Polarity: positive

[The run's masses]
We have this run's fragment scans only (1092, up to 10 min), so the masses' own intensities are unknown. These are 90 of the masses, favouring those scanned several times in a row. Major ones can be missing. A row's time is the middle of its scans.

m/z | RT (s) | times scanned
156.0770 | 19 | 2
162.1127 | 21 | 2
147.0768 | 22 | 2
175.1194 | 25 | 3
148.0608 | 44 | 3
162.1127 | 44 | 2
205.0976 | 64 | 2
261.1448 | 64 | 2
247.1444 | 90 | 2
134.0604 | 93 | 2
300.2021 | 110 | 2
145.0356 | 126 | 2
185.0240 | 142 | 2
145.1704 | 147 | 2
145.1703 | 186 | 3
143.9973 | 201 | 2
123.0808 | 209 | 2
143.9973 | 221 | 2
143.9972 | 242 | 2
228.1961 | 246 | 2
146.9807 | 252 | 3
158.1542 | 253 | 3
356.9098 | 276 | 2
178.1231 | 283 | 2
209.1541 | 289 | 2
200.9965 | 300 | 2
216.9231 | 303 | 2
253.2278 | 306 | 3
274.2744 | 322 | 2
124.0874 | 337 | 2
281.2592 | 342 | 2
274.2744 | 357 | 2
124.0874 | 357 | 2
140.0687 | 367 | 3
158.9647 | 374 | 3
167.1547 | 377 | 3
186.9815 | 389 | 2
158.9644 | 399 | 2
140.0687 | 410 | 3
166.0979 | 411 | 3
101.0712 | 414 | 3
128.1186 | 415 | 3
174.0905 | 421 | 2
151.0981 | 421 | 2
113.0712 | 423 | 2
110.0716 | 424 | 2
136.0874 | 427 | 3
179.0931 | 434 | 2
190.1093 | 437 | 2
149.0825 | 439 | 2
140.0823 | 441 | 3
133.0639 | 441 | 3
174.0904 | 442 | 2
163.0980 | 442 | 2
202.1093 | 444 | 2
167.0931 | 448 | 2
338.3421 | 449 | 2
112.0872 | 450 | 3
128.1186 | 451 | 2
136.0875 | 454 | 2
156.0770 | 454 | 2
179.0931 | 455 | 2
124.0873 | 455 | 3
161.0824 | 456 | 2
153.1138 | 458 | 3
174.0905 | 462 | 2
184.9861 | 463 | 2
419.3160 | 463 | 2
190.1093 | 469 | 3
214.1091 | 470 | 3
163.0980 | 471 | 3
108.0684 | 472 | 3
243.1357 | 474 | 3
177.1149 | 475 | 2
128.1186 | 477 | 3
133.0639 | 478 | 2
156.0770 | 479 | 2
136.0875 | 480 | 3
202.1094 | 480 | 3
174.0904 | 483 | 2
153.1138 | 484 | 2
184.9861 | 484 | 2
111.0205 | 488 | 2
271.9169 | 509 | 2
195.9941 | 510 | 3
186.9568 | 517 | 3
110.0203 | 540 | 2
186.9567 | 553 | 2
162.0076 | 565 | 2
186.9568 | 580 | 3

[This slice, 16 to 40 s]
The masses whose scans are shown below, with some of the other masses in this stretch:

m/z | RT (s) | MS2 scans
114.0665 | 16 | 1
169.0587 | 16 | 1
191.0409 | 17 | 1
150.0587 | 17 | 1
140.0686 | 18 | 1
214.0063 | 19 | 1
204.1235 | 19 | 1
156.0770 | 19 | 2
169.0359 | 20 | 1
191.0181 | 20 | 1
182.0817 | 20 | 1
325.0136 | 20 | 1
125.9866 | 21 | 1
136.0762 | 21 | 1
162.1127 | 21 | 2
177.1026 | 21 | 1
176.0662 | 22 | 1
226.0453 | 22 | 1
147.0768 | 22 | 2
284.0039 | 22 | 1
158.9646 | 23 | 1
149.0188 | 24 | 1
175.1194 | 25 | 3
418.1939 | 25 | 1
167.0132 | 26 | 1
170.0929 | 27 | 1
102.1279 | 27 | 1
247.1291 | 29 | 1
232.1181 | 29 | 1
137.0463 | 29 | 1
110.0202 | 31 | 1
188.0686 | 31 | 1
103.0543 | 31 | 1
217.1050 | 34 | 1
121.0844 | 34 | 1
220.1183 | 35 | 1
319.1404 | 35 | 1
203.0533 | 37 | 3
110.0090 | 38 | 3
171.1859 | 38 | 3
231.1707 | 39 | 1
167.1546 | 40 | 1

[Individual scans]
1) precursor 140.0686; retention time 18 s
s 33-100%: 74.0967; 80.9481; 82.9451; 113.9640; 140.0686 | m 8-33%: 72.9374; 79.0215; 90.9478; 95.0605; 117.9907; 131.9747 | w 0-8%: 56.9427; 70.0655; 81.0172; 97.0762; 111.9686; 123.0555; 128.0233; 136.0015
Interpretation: Reads as inorganic or metal-containing ion. This scan alone may not settle the call. (p = 0.78)

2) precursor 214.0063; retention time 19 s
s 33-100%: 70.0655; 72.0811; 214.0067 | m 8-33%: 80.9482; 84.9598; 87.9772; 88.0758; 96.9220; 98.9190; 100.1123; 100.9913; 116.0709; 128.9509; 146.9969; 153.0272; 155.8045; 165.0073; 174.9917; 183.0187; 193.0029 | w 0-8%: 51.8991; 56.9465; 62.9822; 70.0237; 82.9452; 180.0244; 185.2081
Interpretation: Reads as inorganic or metal-containing ion. This scan alone may not settle the call. (p = 0.78)

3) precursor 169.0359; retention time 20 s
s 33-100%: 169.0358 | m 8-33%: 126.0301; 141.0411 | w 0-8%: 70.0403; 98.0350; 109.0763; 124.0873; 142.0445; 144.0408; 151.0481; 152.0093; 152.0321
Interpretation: Fragments: 141.0411 C4H5N4O2+, 126.0301 C4H4N3O2+. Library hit: Uric acid; C5H4N4O3; [M+H]+; O=c1[nH]c(=O)c2[nH]c(=O)[nH]c2[nH]1.

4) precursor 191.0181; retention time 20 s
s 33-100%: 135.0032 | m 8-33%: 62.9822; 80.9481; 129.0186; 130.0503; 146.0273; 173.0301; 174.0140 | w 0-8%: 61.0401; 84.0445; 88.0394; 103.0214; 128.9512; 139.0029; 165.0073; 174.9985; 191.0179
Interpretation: Elutes with scan 3, and the two masses fit one molecule, C5H4N4O3, as [M+H]+ there and [M+Na]+ here. The ion is then C5H4N4NaO3+.

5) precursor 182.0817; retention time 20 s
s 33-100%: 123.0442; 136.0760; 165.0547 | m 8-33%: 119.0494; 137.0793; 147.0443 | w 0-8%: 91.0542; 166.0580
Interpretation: Fragment formulas: 165.0547 C9H9O3+, 147.0443 C9H7O2+, 136.0760 C8H10NO+, 123.0442 C7H7O2+, 119.0494 C8H7O+, 91.0542 C7H7+. Putatively Tyrosine (C9H11NO3, [M+H]+): NC(Cc1ccc(O)cc1)C(=O)O

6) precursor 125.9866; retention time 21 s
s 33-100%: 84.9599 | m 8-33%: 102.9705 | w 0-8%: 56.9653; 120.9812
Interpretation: Likely calcium adduct ion: CaC3H4NO2+. (p = 0.65)

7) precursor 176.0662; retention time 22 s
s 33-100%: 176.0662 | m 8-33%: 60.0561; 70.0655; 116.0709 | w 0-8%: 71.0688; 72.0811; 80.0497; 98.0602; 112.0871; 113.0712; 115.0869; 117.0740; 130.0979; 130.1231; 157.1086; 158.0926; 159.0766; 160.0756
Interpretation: Best ion formula, uncertain: C5H10N3O4+. This scan alone may not settle the call. (p = 0.56).
Structure candidates for C5H9N3O4 [M+H]+, most likely first: Guanidinosuccinate, N=C(N)NC(CC(=O)O)C(=O)O: 37%; something else: 63%

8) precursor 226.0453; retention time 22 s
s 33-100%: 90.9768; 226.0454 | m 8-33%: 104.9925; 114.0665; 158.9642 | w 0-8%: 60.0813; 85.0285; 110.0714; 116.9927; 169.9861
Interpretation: Comes out with scan 5, and together they fit one molecule, C9H11NO3, as [M+H]+ there and [M+2Na-H]+ here. Without that clue: Reads as inorganic or metal-containing ion. (p = 0.80)

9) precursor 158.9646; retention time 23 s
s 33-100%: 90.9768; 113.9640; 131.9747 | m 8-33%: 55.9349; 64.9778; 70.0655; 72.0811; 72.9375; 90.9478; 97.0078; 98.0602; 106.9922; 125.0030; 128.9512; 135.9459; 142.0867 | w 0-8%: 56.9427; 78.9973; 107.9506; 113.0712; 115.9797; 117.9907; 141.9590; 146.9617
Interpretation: Reads as salt cluster ion. (p = 0.80)

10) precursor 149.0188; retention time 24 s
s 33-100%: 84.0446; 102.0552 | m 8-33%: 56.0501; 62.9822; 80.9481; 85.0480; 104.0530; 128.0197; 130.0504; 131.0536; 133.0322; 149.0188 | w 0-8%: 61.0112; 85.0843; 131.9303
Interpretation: Formula: undetermined. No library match.

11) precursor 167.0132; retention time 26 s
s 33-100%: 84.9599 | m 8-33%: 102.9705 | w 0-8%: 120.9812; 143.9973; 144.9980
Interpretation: Reads as inorganic or metal-containing ion. (p = 0.80)

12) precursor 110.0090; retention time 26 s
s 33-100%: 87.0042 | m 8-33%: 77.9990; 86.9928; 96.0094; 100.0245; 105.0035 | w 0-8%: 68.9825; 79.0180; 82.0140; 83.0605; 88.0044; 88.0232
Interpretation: Likely magnesium adduct ion: MgC3H4NO2+. (p = 0.94)

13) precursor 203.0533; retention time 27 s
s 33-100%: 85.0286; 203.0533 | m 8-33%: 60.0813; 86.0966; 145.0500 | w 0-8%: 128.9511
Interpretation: Low-mass fragments fit 85.0286 C4H5O2+. Formula: undetermined. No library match.

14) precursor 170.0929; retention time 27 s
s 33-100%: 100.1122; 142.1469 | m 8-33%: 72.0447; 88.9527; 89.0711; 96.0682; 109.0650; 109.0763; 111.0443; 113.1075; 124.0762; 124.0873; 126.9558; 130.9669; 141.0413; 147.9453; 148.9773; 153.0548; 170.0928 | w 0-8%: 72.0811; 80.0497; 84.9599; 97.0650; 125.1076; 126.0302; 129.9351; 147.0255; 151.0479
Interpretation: Neutral losses: CH2O2 to 124.0873. Ion formula C7H12N3O2+; adduct and structure open. Much of the strong signal is not assigned to this ion.

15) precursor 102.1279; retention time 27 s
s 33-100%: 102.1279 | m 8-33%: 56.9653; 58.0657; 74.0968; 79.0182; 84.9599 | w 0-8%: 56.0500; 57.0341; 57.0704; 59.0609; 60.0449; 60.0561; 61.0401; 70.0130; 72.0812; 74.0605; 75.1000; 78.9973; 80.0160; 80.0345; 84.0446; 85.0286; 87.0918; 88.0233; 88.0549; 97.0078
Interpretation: Neutral losses: C2H4 to 74.0968, C2H7N to 57.0704. Ion C6H16N+, likely [M+H]+ of C6H15N; structure open.

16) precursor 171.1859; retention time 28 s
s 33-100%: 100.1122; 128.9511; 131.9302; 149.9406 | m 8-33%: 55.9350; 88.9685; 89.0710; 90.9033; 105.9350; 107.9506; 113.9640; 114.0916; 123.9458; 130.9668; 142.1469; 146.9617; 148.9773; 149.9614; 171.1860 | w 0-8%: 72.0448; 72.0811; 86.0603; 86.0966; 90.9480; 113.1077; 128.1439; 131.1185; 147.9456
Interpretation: Ion C10H23N2+, likely [M+H]+ of C10H22N2; structure open. Much of the strong signal is not assigned to this ion.

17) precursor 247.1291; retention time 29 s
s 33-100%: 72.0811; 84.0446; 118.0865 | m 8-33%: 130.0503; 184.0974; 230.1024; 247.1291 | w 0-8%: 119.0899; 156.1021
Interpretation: Neutral losses: NH3 to 230.1024, C5H7NO3 to 118.0865. Likely gamma-glutamylvaline, CC(C)C(NC(=O)CCC(N)C(=O)O)C(=O)O (C10H18N2O5, [M+H]+). (p = 0.70).
Structure candidates for C10H18N2O5 [M+H]+, most likely first: gamma-glutamylvaline, CC(C)C(NC(=O)CCC(N)C(=O)O)C(=O)O: 70%; 2-amino-5-[[(1S)-1-carboxybutyl]amino]-5-oxopentanoic acid, CCCC(NC(=O)CCC(N)C(=O)O)C(=O)O: 4%; something else: 26%

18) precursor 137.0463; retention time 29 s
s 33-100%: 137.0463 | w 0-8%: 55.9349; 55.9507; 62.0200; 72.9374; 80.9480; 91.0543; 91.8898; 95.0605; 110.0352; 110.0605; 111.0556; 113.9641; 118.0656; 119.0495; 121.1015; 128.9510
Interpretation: Neutral losses: HCN to 110.0352. Ion formula C5H5N4O+; adduct and structure open. This scan alone may not settle the call.

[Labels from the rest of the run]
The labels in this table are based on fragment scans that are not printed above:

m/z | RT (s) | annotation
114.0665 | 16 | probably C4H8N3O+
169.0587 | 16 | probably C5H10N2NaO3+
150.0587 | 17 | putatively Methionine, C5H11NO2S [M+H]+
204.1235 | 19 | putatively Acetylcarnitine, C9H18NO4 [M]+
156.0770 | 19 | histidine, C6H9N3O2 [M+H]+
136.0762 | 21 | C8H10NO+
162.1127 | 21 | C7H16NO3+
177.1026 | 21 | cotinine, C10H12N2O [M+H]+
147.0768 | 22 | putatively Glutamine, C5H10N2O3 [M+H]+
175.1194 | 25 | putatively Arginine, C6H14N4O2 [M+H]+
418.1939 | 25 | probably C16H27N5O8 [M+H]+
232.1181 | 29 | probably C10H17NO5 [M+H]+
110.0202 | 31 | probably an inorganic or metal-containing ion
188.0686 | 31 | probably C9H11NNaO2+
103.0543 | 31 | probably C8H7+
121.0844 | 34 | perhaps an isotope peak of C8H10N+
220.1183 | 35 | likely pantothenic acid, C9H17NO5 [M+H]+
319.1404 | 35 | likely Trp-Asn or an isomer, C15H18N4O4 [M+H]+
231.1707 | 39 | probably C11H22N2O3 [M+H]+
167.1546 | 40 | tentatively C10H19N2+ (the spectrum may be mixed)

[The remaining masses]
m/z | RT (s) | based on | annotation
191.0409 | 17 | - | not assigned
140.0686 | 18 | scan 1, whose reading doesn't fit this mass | not assigned
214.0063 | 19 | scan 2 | probably an inorganic or metal-containing ion
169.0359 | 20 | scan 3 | putatively Uric acid, C5H4N4O3 [M+H]+
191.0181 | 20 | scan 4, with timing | probably [M+Na]+ of the molecule that gives 169.0359 (putatively Uric acid)
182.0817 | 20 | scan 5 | putatively Tyrosine, C9H11NO3 [M+H]+
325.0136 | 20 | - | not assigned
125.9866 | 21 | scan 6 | probably a calcium adduct ion
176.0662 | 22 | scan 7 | tentatively C5H10N3O4+
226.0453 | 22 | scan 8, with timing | probably [M+2Na-H]+ of the molecule that gives 182.0817 (putatively Tyrosine)
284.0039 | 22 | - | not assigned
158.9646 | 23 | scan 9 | probably a salt cluster ion
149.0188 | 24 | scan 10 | not assigned
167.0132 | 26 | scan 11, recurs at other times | probably an inorganic or metal-containing ion (perhaps background, or a peak's tail)
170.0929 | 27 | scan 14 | probably C7H12N3O2+ (the spectrum may be mixed)
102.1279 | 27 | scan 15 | probably C6H15N [M+H]+
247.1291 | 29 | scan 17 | likely gamma-glutamylvaline, C10H18N2O5 [M+H]+
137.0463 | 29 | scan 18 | probably C5H5N4O+
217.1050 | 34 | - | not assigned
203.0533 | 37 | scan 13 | not assigned
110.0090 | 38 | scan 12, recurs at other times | probably a magnesium adduct ion (perhaps background, or a peak's tail)
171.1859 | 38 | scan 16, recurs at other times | probably C10H22N2 [M+H]+ (the spectrum may be mixed) (perhaps background, or a peak's tail)

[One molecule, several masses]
- At 20 s, 2 masses probably come from one molecule, putatively Uric acid (C5H4N4O3): 169.0359 [M+H]+ and 191.0181 [M+Na]+.
- At 20 s, 2 masses probably come from one molecule, putatively Tyrosine (C9H11NO3): 182.0817 [M+H]+ and 226.0453 [M+2Na-H]+.